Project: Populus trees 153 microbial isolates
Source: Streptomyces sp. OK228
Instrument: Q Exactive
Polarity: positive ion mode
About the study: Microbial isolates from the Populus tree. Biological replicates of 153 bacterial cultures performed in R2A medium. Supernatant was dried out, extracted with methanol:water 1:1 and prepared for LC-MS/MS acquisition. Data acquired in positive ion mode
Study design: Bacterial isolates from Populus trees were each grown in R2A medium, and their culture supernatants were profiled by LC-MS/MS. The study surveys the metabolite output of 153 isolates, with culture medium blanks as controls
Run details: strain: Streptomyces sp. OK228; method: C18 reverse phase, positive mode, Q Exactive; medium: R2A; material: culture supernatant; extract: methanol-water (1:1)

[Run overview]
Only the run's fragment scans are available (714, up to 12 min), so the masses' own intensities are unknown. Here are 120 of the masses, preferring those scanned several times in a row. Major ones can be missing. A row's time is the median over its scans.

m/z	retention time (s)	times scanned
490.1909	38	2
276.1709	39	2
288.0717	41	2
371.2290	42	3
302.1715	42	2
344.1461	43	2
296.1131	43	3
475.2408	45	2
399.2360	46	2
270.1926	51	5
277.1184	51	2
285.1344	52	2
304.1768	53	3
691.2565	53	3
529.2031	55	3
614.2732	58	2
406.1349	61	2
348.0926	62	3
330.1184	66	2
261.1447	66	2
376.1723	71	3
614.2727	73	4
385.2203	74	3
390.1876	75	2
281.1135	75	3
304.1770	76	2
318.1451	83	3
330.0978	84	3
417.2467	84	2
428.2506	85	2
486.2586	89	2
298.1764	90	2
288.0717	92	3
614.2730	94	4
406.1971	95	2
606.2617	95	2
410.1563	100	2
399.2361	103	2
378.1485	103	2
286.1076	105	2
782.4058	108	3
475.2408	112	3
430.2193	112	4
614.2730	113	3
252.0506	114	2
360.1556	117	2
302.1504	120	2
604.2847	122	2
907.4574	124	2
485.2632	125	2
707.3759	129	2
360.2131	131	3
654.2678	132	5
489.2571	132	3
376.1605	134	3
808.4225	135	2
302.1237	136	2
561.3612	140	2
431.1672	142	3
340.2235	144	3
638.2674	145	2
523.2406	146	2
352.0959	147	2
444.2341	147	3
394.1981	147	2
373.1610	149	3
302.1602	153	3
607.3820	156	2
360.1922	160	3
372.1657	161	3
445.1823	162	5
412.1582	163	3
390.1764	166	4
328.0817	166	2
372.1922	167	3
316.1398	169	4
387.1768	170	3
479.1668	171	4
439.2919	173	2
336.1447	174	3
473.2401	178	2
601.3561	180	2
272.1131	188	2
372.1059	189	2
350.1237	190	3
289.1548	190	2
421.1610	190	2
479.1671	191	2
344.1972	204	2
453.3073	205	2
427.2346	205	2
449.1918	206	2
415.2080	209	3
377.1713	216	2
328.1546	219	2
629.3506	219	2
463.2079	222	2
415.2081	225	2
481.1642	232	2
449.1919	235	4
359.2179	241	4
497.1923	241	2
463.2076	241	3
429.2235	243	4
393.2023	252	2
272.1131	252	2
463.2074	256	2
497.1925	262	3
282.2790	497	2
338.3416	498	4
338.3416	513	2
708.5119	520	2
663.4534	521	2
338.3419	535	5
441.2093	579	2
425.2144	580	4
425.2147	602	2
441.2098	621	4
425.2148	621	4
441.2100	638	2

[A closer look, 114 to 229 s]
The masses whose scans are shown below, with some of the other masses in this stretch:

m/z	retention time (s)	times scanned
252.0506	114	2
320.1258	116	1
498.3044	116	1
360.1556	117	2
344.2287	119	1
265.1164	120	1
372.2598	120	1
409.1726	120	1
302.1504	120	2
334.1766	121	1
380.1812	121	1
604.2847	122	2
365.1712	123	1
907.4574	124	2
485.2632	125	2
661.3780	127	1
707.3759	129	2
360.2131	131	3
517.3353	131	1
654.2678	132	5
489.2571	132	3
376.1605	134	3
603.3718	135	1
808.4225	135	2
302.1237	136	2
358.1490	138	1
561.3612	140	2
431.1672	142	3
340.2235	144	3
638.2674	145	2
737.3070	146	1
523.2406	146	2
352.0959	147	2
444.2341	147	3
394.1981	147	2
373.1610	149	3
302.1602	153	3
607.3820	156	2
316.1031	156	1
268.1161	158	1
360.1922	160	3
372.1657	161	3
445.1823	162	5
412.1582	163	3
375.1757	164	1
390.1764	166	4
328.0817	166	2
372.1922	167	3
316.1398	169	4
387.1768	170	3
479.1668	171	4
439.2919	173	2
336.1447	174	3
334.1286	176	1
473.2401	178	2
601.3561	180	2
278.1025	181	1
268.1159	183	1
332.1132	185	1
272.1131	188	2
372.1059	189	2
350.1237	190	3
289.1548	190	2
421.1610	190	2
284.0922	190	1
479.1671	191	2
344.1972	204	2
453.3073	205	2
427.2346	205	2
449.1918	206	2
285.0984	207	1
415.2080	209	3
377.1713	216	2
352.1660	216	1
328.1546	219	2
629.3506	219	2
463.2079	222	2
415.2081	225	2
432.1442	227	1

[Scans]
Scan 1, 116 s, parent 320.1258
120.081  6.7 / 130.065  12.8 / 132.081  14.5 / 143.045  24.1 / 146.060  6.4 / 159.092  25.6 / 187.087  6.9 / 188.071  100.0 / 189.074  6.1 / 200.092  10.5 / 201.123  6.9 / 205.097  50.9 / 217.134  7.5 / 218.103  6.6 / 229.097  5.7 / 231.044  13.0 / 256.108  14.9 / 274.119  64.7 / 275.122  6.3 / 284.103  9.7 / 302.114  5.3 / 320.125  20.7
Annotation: [M+H]+ of C15H17N3O5; a weak lead is aspartyltryptophan, NC(CC(=O)O)C(=O)NC(Cc1c[nH]c2ccccc12)C(=O)O or something close to it. Estimated probability 0.53. Likely class: Carboxylic acids and derivatives.
Fragment ions:
320.125: C15H18N3O5+ precursor
302.114: C15H16N3O4+ (H2O lost)
284.103: C15H14N3O3+ (2 H2O lost)
274.119: C14H16N3O3+ (CH2O2 lost)
256.108: C14H14N3O2+ (CH2O2 + H2O lost)
229.097: C13H13N2O2+ (C2H5NO3 lost)
217.134: C13H17N2O+ (C2HNO4 lost)
205.097: C11H13N2O2+ (C4H5NO3 lost)
200.092: C9H14NO4+ (C6H4N2O lost)
188.071: C11H10NO2+ (C4H8N2O3 lost)
187.087: C11H11N2O+ (C4H7NO4 lost)
159.092: C10H11N2+ (C5H7NO5 lost)
146.060: C9H8NO+ (C6H10N2O4 lost)
143.045: C5H7N2O3+ (C10H11NO2 lost)
132.081: C9H10N+ (C6H8N2O5 lost)
130.065: C9H8N+ (C6H10N2O5 lost)
120.081: C8H10N+

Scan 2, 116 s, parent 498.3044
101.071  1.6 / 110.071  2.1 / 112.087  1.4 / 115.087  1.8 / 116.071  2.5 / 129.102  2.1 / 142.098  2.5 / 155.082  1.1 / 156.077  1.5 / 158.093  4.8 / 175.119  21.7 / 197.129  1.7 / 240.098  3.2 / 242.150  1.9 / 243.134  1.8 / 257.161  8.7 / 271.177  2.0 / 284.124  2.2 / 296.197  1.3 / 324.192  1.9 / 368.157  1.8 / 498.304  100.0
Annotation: Candidate ion formulas, none certain: C25H41N5NaO4+ 0.09. By mass alone: 158.093 C6H12N3O2+, 142.098 C6H12N3O+, 129.102 C6H13N2O+, 116.071 C5H10NO2+, 115.087 C5H11N2O+, 112.087 C5H10N3+, 110.071 C5H8N3+, 101.071 C4H9N2O+.

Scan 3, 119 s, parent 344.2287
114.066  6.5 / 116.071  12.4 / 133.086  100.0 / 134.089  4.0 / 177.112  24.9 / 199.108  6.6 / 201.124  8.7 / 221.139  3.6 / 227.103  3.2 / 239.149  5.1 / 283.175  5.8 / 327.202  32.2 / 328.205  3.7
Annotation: [M+NH4]+ of C14H30O8, probably heptaethylene glycol, OCCOCCOCCOCCOCCOCCOCCO. Estimated probability 0.80. Likely class: Organooxygen compounds.
Fragment ions:
327.202: C14H31O8+ (NH3 lost)
283.175: C12H27O7+ (C2H7NO lost)
239.149: C10H23O6+ (C4H11NO2 lost)
177.112: C8H17O4+
133.086: C6H13O3+
Structure candidates for C14H30O8 [M+NH4]+, most likely first:
heptaethylene glycol, OCCOCCOCCOCCOCCOCCOCCO, p=80%
other, p=20%

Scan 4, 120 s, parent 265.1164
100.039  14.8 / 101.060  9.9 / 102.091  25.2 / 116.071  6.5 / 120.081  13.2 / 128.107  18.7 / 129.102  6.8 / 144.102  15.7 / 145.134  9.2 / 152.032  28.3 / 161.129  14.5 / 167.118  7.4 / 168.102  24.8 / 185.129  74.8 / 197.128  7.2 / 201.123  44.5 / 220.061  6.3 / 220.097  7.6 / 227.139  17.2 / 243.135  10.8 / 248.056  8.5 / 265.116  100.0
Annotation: Best ion formula, uncertain: C11H18N2NaO4+. This scan alone may not settle the call. Estimated probability 0.70.
Fragment ions:
265.116: C11H18N2NaO4+ precursor
201.123: C9H17N2O3+ (C2HNaO lost)
197.128: C10H17N2O2+ (CHNaO2 lost)
185.129: C9H17N2O2+ (C2HNaO2 lost)
168.102: C9H14NO2+ (C2H4NNaO2 lost)
167.118: C9H15N2O+ (C2H3NaO3 lost)
161.129: C7H17N2O2+ (C4HNaO2 lost)
152.032: C5H7NNaO3+ (C6H11NO lost)
145.134: C7H17N2O+ (C4HNaO3 lost)
144.102: C7H14NO2+ (C4H4NNaO2 lost)
129.102: C6H13N2O+ (C5H5NaO3 lost)
128.107: C7H14NO+ (C4H4NNaO3 lost)
120.081: C8H10N+ (C3H8NNaO4 lost)
116.071: C5H10NO2+ (C6H8NNaO2 lost)
102.091: C5H12NO+ (C6H6NNaO3 lost)
101.060: C5H9O2+ (C6H9N2NaO2 lost)
100.039: C4H6NO2+ (C7H12NNaO2 lost)

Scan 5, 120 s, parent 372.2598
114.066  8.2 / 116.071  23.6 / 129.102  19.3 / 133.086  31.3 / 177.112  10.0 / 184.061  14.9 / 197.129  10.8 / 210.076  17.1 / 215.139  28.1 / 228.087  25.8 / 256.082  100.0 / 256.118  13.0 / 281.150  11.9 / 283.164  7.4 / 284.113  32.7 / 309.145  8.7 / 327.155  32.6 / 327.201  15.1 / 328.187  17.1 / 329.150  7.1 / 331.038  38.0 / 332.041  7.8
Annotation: Precursor loses C2H7N to 327.201. By mass alone: 133.086 C6H13O3+, 129.102 C6H13N2O+, 116.071 C5H10NO2+, 114.066 C4H8N3O+. Commonly read as 133.086 (polyethylene glycol unit), though other structures fit.

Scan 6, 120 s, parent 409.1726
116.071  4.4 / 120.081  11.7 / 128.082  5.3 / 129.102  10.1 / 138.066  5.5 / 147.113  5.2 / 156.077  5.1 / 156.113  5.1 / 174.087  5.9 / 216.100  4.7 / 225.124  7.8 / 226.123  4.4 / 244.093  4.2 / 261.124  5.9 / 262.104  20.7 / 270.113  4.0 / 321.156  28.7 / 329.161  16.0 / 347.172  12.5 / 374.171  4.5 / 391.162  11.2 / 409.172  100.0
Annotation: Best ion formula, uncertain: C18H25N4O7+. This scan alone may not settle the call. Estimated probability 0.80.
Fragment ions:
409.172: C18H25N4O7+ precursor
391.162: C18H23N4O6+ (H2O lost)
347.172: C17H23N4O4+ (CH2O3 lost)
321.156: C15H21N4O4+ (C3H4O3 lost)
270.113: C16H16NO3+ (C2H9N3O4 lost)
262.104: C9H16N3O6+ (C9H9NO lost)
261.124: C14H17N2O3+ (C4H8N2O4 lost)
244.093: C9H14N3O5+ (C9H11NO2 lost)
226.123: C15H16NO+ (C3H9N3O6 lost)
225.124: C11H17N2O3+ (C7H8N2O4 lost)
174.087: C6H12N3O3+
156.113: C7H14N3O+
156.077: C6H10N3O2+
147.113: C6H15N2O2+
138.066: C6H8N3O+
129.102: C6H13N2O+
128.082: C5H10N3O+
120.081: C8H10N+
116.071: C5H10NO2+

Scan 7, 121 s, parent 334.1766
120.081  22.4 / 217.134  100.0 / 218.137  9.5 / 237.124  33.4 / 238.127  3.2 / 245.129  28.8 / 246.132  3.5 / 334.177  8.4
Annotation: [M+H]+ of C17H23N3O4; a weak lead is Pro-Phe-Ala, CC(NC(=O)C(Cc1ccccc1)NC(=O)C1CCCN1)C(=O)O or something close to it. Estimated probability 0.52. Likely class: Polypeptides.
Fragment ions:
334.177: C17H24N3O4+ precursor
245.129: C14H17N2O2+ (C3H7NO2 lost)
237.124: C12H17N2O3+ (C5H7NO lost)
217.134: C13H17N2O+ (C4H7NO3 lost)
120.081: C8H10N+
Structure candidates for C17H23N3O4 [M+H]+, most likely first:
Pro-Phe-Ala, CC(NC(=O)C(Cc1ccccc1)NC(=O)C1CCCN1)C(=O)O, p=39%
other, p=61%

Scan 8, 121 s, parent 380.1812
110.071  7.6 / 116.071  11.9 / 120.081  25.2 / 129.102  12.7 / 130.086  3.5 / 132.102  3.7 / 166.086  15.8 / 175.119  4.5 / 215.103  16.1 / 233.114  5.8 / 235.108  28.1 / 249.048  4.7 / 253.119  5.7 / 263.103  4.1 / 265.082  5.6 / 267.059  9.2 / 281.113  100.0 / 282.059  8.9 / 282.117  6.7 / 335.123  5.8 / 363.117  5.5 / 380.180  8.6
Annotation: [M+H]+ of C18H25N3O6; a weak lead is Val-Asp-Phe, CC(C)C(N)C(=O)NC(CC(=O)O)C(=O)NC(Cc1ccccc1)C(=O)O or something close to it. Estimated probability 0.51.
Fragment ions:
380.180: C18H26N3O6+ precursor
335.123: C16H19N2O6+ (C2H7N lost)
281.113: C13H17N2O5+ (C5H9NO lost)
265.082: C12H13N2O5+ (C6H13NO lost)
263.103: C13H15N2O4+ (C5H11NO2 lost)
253.119: C12H17N2O4+ (C6H9NO2 lost)
235.108: C12H15N2O3+ (C6H11NO3 lost)
233.114: C9H17N2O5+ (C9H9NO lost)
215.103: C9H15N2O4+ (C9H11NO2 lost)
166.086: C9H12NO2+
129.102: C6H13N2O+
120.081: C8H10N+
116.071: C5H10NO2+
110.071: C5H8N3+
Structure candidates for C18H25N3O6 [M+H]+, most likely first:
Val-Asp-Phe, CC(C)C(N)C(=O)NC(CC(=O)O)C(=O)NC(Cc1ccccc1)C(=O)O, p=36%
other, p=64%

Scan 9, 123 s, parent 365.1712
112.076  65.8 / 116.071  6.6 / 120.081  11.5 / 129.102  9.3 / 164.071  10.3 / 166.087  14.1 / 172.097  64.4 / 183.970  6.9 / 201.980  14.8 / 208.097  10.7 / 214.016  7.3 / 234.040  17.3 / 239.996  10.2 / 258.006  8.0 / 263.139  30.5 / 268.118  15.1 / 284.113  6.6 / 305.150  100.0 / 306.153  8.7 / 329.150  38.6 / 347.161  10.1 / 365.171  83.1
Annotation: Best ion formula, uncertain: C18H25N2O6+. This scan alone may not settle the call. Estimated probability 0.75.
Fragment ions:
365.171: C18H25N2O6+ precursor
347.161: C18H23N2O5+ (H2O lost)
329.150: C18H21N2O4+ (2 H2O lost)
305.150: C16H21N2O4+ (C2H4O2 lost)
284.113: C13H18NO6+ (C5H7N lost)
268.118: C13H18NO5+ (C5H7NO lost)
263.139: C14H19N2O3+ (C4H6O3 lost)
234.040: C11H8NO5+ (C7H17NO lost)
208.097: C11H14NO3+ (C7H11NO3 lost)
172.097: C8H14NO3+ (C10H11NO3 lost)
166.087: C9H12NO2+ (C9H13NO4 lost)
164.071: C9H10NO2+
129.102: C6H13N2O+
120.081: C8H10N+
116.071: C5H10NO2+
112.076: C6H10NO+

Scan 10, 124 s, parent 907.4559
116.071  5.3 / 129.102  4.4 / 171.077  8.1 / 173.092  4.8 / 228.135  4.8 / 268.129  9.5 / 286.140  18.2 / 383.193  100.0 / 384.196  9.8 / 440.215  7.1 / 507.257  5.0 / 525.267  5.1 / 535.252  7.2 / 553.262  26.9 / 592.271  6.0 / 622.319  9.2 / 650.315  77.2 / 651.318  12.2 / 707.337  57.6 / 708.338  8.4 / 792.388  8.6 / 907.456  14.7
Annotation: By mass alone: 171.077 C7H11N2O3+, 116.071 C5H10NO2+.

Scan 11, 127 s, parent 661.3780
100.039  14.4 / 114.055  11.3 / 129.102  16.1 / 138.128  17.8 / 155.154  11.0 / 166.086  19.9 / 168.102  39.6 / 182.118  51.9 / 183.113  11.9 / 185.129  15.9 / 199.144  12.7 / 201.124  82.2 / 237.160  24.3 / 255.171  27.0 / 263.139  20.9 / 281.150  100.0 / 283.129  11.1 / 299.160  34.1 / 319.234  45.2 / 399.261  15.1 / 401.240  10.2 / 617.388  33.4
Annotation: Best ion formula, uncertain: C29H53N6O11+. Estimated probability 0.69.
Fragment ions:
617.388: C28H53N6O9+ (CO2 lost)
319.234: C14H31N4O4+
283.129: C13H19N2O5+
263.139: C14H19N2O3+
255.171: C13H23N2O3+
237.160: C13H21N2O2+
201.124: C9H17N2O3+
199.144: C10H19N2O2+
185.129: C9H17N2O2+
183.113: C9H15N2O2+
182.118: C10H16NO2+
168.102: C9H14NO2+
166.086: C9H12NO2+
155.154: C9H19N2+
138.128: C9H16N+
129.102: C6H13N2O+
114.055: C5H8NO2+
100.039: C4H6NO2+

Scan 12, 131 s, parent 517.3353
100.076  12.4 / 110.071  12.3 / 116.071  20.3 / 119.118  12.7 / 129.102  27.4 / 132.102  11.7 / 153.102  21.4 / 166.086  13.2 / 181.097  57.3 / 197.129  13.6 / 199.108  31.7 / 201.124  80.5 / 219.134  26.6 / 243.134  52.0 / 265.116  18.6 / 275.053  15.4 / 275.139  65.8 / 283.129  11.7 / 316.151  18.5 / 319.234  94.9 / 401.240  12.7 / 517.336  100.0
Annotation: [M+H]+ of C23H44N6O7; a weak lead is abloxime / IC202C, NCCCCCN(O)C(=O)CCC(=O)NCCCCCN(O)C(=O)CCC(=O)NCCCCC=NO or something close to it. Estimated probability 0.53.
Fragment ions:
517.336: C23H45N6O7+ precursor
401.240: C18H33N4O6+ (C5H12N2O lost)
319.234: C14H31N4O4+ (C9H14N2O3 lost)
316.151: C13H22N3O6+
275.139: C15H19N2O3+
243.134: C11H19N2O4+
201.124: C9H17N2O3+
199.108: C9H15N2O3+
197.129: C10H17N2O2+
181.097: C9H13N2O2+
166.086: C9H12NO2+
153.102: C8H13N2O+
132.102: C6H14NO2+
129.102: C6H13N2O+
119.118: C5H15N2O+
116.071: C5H10NO2+
110.071: C5H8N3+
100.076: C5H10NO+

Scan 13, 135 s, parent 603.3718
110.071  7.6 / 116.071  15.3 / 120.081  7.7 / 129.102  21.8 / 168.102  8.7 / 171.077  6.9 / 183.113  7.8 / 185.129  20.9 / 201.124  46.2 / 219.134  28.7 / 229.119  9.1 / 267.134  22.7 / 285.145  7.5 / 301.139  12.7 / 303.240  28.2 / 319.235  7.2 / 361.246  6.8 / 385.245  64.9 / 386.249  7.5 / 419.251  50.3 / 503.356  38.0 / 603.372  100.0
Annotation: C27H51N6O9+; most likely C27H50N6O9 as [M+H]+. No structure assigned. Estimated probability 0.94.
Fragment ions:
603.372: C27H51N6O9+ precursor
503.356: C23H47N6O6+ (C4H4O3 lost)
419.251: C18H35N4O7+ (C9H16N2O2 lost)
319.235: C14H31N4O4+
303.240: C14H31N4O3+
301.139: C13H21N2O6+
219.134: C9H19N2O4+
201.124: C9H17N2O3+
185.129: C9H17N2O2+
183.113: C9H15N2O2+
171.077: C7H11N2O3+
168.102: C9H14NO2+
129.102: C6H13N2O+
120.081: C8H10N+
116.071: C5H10NO2+
110.071: C5H8N3+
Structure candidates for C27H50N6O9 [M+H]+, most likely first:
NCCCCCNC(=O)CCC(=O)N(O)CCCCCNC(=O)CCC(=O)N(O)CCCCCNC(=O)CCC(=O)O (in silico), p=12%
other, p=88%

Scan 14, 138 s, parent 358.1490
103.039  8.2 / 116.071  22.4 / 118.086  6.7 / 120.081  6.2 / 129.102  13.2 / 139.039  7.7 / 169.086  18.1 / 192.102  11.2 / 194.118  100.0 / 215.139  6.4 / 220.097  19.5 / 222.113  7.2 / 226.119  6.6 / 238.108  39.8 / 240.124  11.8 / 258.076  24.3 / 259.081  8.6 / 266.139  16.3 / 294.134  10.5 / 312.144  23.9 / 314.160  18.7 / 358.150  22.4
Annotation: The ion is C16H24NO8+. Estimated probability 1.00.
Fragment ions:
358.150: C16H24NO8+ precursor
314.160: C15H24NO6+ (CO2 lost)
312.144: C15H22NO6+ (CH2O2 lost)
294.134: C15H20NO5+ (CH2O2 + H2O lost)
266.139: C14H20NO4+ (C2H4O4 lost)
258.076: C14H12NO4+
240.124: C12H18NO4+ (C4H6O4 lost)
238.108: C12H16NO4+ (C4H8O4 lost)
222.113: C12H16NO3+ (C4H8O5 lost)
220.097: C12H14NO3+ (C4H10O5 lost)
194.118: C11H16NO2+ (C5H8O6 lost)
192.102: C11H14NO2+ (C5H10O6 lost)
169.086: C9H13O3+ (C7H11NO5 lost)
139.039: C7H7O3+
120.081: C8H10N+
118.086: C5H12NO2+
116.071: C5H10NO2+
103.039: C4H7O3+

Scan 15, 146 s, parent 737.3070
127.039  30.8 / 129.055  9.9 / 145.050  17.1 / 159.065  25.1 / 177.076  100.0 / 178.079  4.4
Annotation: Best ion formula, uncertain: C29H53O21+. Estimated probability 0.77.
Fragment ions:
177.076: C7H13O5+
159.065: C7H11O4+
145.050: C6H9O4+
129.055: C6H9O3+
127.039: C6H7O3+

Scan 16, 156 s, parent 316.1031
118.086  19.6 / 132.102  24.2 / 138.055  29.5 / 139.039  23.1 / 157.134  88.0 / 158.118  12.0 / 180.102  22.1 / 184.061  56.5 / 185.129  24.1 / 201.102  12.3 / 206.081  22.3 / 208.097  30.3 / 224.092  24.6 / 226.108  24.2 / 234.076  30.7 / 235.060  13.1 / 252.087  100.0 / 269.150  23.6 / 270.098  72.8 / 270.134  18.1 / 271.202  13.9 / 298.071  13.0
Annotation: C13H18NO8+; most likely C13H17NO8 as [M+H]+. No structure assigned. Estimated probability 0.94. Likely class: Carboxylic acids and derivatives.
Fragment ions:
270.098: C12H16NO6+ (CH2O2 lost)
252.087: C12H14NO5+ (CH2O2 + H2O lost)
235.060: C12H11O5+
234.076: C12H12NO4+
226.108: C11H16NO4+ (C2H2O4 lost)
224.092: C11H14NO4+ (C2H4O4 lost)
208.097: C11H14NO3+ (C2H4O5 lost)
206.081: C11H12NO3+ (C2H6O5 lost)
184.061: C8H10NO4+ (C5H8O4 lost)
180.102: C10H14NO2+ (C3H4O6 lost)
139.039: C7H7O3+ (C6H11NO5 lost)
138.055: C7H8NO2+ (C6H10O6 lost)
132.102: C6H14NO2+ (C7H4O6 lost)
118.086: C5H12NO2+ (C8H6O6 lost)

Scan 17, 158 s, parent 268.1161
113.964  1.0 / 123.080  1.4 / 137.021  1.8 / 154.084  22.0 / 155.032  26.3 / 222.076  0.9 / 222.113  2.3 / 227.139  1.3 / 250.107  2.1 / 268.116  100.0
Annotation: C11H19NNaO5+; most likely C11H19NO5 as [M+Na]+. No structure assigned. Estimated probability 0.99. Likely class: Carboxylic acids and derivatives.
Fragment ions:
268.116: C11H19NNaO5+ precursor
155.032: C5H8NaO4+ (C6H11NO lost)
154.084: C6H13NNaO2+ (C5H6O3 lost)
137.021: C5H6NaO3+ (C6H13NO2 lost)
123.080: C8H11O+ (C3H8NNaO4 lost)

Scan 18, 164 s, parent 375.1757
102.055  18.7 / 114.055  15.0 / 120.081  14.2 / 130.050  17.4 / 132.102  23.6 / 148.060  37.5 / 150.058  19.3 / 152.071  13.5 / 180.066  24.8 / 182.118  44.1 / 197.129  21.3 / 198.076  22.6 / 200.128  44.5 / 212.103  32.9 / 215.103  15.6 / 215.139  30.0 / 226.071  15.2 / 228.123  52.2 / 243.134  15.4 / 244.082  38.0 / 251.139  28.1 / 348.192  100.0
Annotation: C16H27N2O8+; most likely C16H26N2O8 as [M+H]+. No structure assigned. Estimated probability 0.92. Likely class: Carboxylic acids and derivatives. This scan alone may not settle the call.
Fragment ions:
251.139: C13H19N2O3+ (C3H8O5 lost)
244.082: C10H14NO6+ (C6H13NO2 lost)
243.134: C11H19N2O4+ (C5H8O4 lost)
228.123: C11H18NO4+ (C5H9NO4 lost)
226.071: C10H12NO5+ (C6H15NO3 lost)
215.139: C10H19N2O3+ (C6H8O5 lost)
215.103: C9H15N2O4+ (C7H12O4 lost)
200.128: C10H18NO3+ (C6H9NO5 lost)
198.076: C9H12NO4+ (C7H15NO4 lost)
197.129: C10H17N2O2+ (C6H10O6 lost)
182.118: C10H16NO2+ (C6H11NO6 lost)
180.066: C9H10NO3+ (C7H17NO5 lost)
152.071: C8H10NO2+
148.060: C5H10NO4+
132.102: C6H14NO2+
130.050: C5H8NO3+
120.081: C8H10N+
114.055: C5H8NO2+
102.055: C4H8NO2+

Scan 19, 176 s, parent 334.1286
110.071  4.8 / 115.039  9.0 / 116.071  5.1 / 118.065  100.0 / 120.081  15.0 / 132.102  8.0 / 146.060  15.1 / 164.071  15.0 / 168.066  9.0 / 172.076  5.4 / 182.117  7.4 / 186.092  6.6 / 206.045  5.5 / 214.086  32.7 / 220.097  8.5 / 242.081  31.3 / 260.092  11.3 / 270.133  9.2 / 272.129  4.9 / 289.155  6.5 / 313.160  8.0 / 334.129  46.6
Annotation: The ion is C17H20NO6+. Estimated probability 0.91.
Fragment ions:
334.129: C17H20NO6+ precursor
272.129: C16H18NO3+ (CH2O3 lost)
260.092: C14H14NO4+ (C3H6O2 lost)
242.081: C14H12NO3+ (C3H8O3 lost)
220.097: C12H14NO3+ (C5H6O3 lost)
214.086: C13H12NO2+ (C4H8O4 lost)
206.045: C10H8NO4+ (C7H12O2 lost)
186.092: C12H12NO+ (C5H8O5 lost)
182.117: C10H16NO2+ (C7H4O4 lost)
172.076: C11H10NO+ (C6H10O5 lost)
168.066: C8H10NO3+ (C9H10O3 lost)
164.071: C9H10NO2+ (C8H10O4 lost)
146.060: C9H8NO+ (C8H12O5 lost)
132.102: C6H14NO2+
120.081: C8H10N+
118.065: C8H8N+
116.071: C5H10NO2+
115.039: C5H7O3+
Structure candidates for C17H19NO6 [M+H]+, most likely first:
Cc1ccc(N2CC3(OCC4OC(C)(C)OC4C3=O)OC2=O)cc1, p=14%
other, p=86%

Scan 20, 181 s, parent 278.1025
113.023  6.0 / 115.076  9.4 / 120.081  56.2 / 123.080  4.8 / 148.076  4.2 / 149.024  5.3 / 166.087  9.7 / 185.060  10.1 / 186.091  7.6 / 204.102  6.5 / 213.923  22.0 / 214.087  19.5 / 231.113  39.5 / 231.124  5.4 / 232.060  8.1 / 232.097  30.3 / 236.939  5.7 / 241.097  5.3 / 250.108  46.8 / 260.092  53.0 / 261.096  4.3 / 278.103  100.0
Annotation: The ion is C14H16NO5+. Estimated probability 0.99.
Fragment ions:
278.103: C14H16NO5+ precursor
260.092: C14H14NO4+ (H2O lost)
250.108: C13H16NO4+ (CO lost)
232.097: C13H14NO3+ (CH2O2 lost)
232.060: C12H10NO4+ (C2H6O lost)
214.087: C13H12NO2+ (CH2O2 + H2O lost)
204.102: C12H14NO2+ (C2H2O3 lost)
186.091: C12H12NO+ (C2H4O4 lost)
185.060: C12H9O2+ (C2H7NO3 lost)
166.087: C9H12NO2+ (C5H4O3 lost)
149.024: C8H5O3+ (C6H11NO2 lost)
148.076: C9H10NO+ (C5H6O4 lost)
123.080: C8H11O+ (C6H5NO4 lost)
120.081: C8H10N+ (C6H6O5 lost)
115.076: C6H11O2+ (C8H5NO3 lost)
113.023: C5H5O3+ (C9H11NO2 lost)

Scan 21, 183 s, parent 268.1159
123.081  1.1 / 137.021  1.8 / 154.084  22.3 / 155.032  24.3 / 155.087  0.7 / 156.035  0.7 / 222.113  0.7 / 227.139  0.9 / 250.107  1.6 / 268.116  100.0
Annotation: C11H19NNaO5+; most likely C11H19NO5 as [M+Na]+. No structure assigned. Estimated probability 1.00. Likely class: Carboxylic acids and derivatives.
Fragment ions:
268.116: C11H19NNaO5+ precursor
155.032: C5H8NaO4+ (C6H11NO lost)
154.084: C6H13NNaO2+ (C5H6O3 lost)
137.021: C5H6NaO3+ (C6H13NO2 lost)
123.081: C8H11O+ (C3H8NNaO4 lost)

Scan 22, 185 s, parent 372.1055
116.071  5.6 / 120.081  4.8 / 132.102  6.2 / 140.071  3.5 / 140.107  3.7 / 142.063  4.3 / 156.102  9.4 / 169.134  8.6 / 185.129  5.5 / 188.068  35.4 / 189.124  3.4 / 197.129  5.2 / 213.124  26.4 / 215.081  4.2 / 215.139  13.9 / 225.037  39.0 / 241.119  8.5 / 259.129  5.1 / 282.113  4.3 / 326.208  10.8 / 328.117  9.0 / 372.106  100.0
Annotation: C17H19NNaO7+; most likely C17H19NO7 as [M+Na]+. No structure assigned. Estimated probability 0.91. Likely class: Carboxylic acids and derivatives. Another ion of the same compound would help confirm this.
Fragment ions:
372.106: C17H19NNaO7+ precursor
328.117: C16H19NNaO5+ (CO2 lost)
225.037: C8H10NaO6+ (C9H9NO lost)
188.068: C9H11NNaO2+ (C8H8O5 lost)
156.102: C8H14NO2+
142.063: C8H9NNa+
140.107: C8H14NO+
140.071: C7H10NO2+
132.102: C6H14NO2+
120.081: C8H10N+
116.071: C5H10NO2+

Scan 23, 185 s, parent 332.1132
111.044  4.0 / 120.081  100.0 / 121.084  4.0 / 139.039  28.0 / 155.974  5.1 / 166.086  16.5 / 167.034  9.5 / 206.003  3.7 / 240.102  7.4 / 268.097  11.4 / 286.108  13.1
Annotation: Level 3: related to the [M+H]+ ion of EiM07-17378, O=C(COc1ccc2c3c(c(=O)oc2c1)CCCC3)NCC(=O)NC(Cc1ccccc1)C(=O)O, with -C9H9NO (-147.0684 Da). Formula C17H17NO6, [M+H]+. The formula is firmer than the structure.
Fragment ions:
286.108: C16H16NO4+ (CH2O2 lost)
167.034: C8H7O4+ (C9H11NO2 lost)
166.086: C9H12NO2+ (C8H6O4 lost)
139.039: C7H7O3+ (C10H11NO3 lost)
120.081: C8H10N+

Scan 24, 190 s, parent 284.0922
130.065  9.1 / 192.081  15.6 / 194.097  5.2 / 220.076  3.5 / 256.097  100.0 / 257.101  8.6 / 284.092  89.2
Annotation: Best ion formula, uncertain: C16H14NO4+. Estimated probability 0.80.
Fragment ions:
284.092: C16H14NO4+ precursor
256.097: C15H14NO3+ (CO lost)
194.097: C14H12N+ (C2H2O4 lost)
192.081: C14H10N+ (C2H4O4 lost)
130.065: C9H8N+ (C7H6O4 lost)

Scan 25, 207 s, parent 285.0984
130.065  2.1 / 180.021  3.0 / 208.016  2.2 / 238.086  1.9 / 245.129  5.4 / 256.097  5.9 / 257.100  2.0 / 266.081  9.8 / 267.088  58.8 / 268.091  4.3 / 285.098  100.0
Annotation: The ion is C14H13N4O3+. Estimated probability 0.93.
Fragment ions:
285.098: C14H13N4O3+ precursor
267.088: C14H11N4O2+ (H2O lost)
266.081: C14H10N4O2+•
256.097: C13H12N4O2+•

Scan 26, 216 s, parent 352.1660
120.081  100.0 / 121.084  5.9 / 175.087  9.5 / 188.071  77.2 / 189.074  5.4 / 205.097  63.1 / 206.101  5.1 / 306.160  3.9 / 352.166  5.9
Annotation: H-phe-trp-oh, C20H21N3O3, [M+H]+, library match (level 2). SMILES NC(Cc1ccccc1)C(=O)NC(Cc1c[nH]c2ccccc12)C(=O)O. Belongs to Carboxylic acids and derivatives.
Fragment ions:
352.166: C20H22N3O3+ precursor
306.160: C19H20N3O+ (CH2O2 lost)
205.097: C11H13N2O2+ (C9H9NO lost)
188.071: C11H10NO2+ (C9H12N2O lost)
175.087: C10H11N2O+ (C10H11NO2 lost)
120.081: C8H10N+ phenylalanine immonium

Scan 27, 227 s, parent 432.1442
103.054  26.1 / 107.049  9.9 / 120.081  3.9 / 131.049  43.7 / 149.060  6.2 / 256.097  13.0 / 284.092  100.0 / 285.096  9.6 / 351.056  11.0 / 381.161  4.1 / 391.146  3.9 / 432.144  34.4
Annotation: Best ion formula, uncertain: C25H22NO6+. Estimated probability 0.78.
Fragment ions:
432.144: C25H22NO6+ precursor
284.092: C16H14NO4+ (C9H8O2 lost)
256.097: C15H14NO3+ (C10H8O3 lost)
149.060: C9H9O2+
131.049: C9H7O+
107.049: C7H7O+
103.054: C8H7+

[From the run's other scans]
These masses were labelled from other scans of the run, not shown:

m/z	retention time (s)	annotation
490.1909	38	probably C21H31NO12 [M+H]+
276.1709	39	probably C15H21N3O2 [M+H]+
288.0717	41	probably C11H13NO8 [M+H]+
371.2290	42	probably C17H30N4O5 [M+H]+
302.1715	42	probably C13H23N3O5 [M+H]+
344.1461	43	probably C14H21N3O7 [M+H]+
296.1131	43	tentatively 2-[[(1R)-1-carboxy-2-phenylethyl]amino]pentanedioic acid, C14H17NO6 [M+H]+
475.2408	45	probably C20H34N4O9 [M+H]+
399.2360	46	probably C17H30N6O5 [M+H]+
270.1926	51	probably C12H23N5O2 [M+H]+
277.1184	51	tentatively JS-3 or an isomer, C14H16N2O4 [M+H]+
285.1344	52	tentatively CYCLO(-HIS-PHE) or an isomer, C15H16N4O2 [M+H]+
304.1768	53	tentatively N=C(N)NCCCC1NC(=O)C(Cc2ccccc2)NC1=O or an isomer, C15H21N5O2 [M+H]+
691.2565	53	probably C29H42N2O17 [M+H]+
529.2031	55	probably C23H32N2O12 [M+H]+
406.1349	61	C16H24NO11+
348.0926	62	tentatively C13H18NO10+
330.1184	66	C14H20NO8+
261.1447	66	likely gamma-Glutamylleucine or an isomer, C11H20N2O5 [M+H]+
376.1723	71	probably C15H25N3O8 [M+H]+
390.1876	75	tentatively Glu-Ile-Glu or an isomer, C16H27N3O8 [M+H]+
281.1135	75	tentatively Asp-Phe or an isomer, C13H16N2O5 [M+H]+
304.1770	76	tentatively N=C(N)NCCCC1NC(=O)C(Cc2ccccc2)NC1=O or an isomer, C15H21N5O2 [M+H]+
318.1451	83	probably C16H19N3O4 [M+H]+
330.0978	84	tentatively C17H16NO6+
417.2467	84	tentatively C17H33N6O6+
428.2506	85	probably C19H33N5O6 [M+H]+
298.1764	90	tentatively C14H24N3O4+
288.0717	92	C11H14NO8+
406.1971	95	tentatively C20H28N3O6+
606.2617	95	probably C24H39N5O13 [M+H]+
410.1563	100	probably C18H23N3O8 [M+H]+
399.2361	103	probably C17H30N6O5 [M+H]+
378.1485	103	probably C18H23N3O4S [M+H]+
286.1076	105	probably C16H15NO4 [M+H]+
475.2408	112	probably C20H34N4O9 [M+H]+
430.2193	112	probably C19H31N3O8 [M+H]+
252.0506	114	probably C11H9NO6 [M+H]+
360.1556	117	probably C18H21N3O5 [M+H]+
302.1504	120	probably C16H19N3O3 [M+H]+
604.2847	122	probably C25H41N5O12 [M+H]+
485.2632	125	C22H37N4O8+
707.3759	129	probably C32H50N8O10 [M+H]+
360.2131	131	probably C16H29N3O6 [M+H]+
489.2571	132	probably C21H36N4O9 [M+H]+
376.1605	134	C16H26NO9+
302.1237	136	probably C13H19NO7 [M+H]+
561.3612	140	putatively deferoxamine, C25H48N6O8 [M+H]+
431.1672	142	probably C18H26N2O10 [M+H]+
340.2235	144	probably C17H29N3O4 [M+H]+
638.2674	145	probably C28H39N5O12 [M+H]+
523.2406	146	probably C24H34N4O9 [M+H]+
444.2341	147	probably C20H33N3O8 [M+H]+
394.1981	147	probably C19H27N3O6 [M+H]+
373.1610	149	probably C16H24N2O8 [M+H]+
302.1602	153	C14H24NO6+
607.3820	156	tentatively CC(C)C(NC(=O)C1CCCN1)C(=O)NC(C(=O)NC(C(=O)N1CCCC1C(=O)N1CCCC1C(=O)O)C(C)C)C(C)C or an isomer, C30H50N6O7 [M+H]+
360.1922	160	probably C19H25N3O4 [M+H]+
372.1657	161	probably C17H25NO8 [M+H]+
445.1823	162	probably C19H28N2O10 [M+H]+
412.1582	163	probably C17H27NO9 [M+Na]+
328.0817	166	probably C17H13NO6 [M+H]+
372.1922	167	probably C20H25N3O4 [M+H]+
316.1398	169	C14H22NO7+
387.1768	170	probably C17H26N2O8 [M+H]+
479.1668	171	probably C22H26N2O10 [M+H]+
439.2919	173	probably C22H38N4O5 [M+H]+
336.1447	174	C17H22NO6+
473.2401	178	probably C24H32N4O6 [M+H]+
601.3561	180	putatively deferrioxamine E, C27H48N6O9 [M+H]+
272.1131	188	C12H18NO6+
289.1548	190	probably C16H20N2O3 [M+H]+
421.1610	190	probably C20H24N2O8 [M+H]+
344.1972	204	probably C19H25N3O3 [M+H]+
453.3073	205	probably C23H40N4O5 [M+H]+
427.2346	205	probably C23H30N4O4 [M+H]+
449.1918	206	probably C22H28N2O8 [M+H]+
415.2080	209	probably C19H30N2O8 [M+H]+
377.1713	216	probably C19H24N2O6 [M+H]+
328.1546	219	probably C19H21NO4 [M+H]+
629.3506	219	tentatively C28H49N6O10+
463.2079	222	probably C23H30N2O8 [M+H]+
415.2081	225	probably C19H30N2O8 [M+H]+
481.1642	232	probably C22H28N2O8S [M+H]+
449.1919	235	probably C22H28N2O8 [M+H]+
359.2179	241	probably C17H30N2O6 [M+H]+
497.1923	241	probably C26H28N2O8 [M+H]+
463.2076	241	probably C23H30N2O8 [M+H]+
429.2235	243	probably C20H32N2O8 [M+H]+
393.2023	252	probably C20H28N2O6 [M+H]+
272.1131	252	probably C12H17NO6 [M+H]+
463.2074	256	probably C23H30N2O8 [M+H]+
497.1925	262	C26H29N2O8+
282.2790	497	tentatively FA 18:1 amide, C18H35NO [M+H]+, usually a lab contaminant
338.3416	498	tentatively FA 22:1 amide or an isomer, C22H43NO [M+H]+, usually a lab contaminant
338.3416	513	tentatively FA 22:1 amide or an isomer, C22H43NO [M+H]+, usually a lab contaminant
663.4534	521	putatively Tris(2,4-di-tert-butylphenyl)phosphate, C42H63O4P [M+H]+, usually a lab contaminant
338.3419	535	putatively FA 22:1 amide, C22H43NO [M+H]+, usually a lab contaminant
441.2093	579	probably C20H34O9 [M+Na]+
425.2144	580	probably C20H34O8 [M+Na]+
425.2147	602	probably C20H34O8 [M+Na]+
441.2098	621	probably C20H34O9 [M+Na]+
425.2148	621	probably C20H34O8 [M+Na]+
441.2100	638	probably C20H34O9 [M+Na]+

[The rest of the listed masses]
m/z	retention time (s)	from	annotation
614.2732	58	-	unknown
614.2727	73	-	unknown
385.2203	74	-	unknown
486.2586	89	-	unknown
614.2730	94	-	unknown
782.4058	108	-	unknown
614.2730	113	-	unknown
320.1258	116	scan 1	tentatively aspartyltryptophan or an isomer, C15H17N3O5 [M+H]+
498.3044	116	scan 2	unknown
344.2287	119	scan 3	likely heptaethylene glycol, C14H30O8 [M+NH4]+, usually a lab contaminant
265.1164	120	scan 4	tentatively C11H18N2NaO4+
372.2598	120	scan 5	unknown
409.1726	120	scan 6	tentatively C18H25N4O7+
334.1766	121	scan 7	tentatively Pro-Phe-Ala or an isomer, C17H23N3O4 [M+H]+
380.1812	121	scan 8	tentatively Val-Asp-Phe or an isomer, C18H25N3O6 [M+H]+
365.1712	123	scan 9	tentatively C18H25N2O6+
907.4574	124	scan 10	unknown
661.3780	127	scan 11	tentatively C29H53N6O11+
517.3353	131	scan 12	tentatively abloxime / IC202C or an isomer, C23H44N6O7 [M+H]+
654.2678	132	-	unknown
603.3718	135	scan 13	probably C27H50N6O9 [M+H]+
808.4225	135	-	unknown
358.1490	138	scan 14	C16H24NO8+
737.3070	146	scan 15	tentatively C29H53O21+
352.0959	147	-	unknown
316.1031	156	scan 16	probably C13H17NO8 [M+H]+
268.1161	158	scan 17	probably C11H19NO5 [M+Na]+
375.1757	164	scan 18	probably C16H26N2O8 [M+H]+
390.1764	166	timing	probably [M+H]+ of the molecule that gives 412.1582 (C17H27NO9)
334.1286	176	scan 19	C17H20NO6+
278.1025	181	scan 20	C14H16NO5+
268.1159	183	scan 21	probably C11H19NO5 [M+Na]+
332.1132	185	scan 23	probably C17H17NO6 [M+H]+
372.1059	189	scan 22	probably C17H19NO7 [M+Na]+
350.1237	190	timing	probably [M+H]+ of the molecule that gives 372.1059 (C17H19NO7)
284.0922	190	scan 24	tentatively C16H14NO4+
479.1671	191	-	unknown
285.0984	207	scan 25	C14H13N4O3+
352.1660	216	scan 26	putatively H-phe-trp-oh, C20H21N3O3 [M+H]+
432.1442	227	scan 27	tentatively C25H22NO6+
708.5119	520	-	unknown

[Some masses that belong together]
- At 163 s, 2 masses probably come from one molecule, C17H27NO9: 412.1582 [M+Na]+ and 390.1764 [M+H]+.
- At 189 s, 2 masses probably come from one molecule, C17H19NO7: 372.1059 [M+Na]+ and 350.1237 [M+H]+.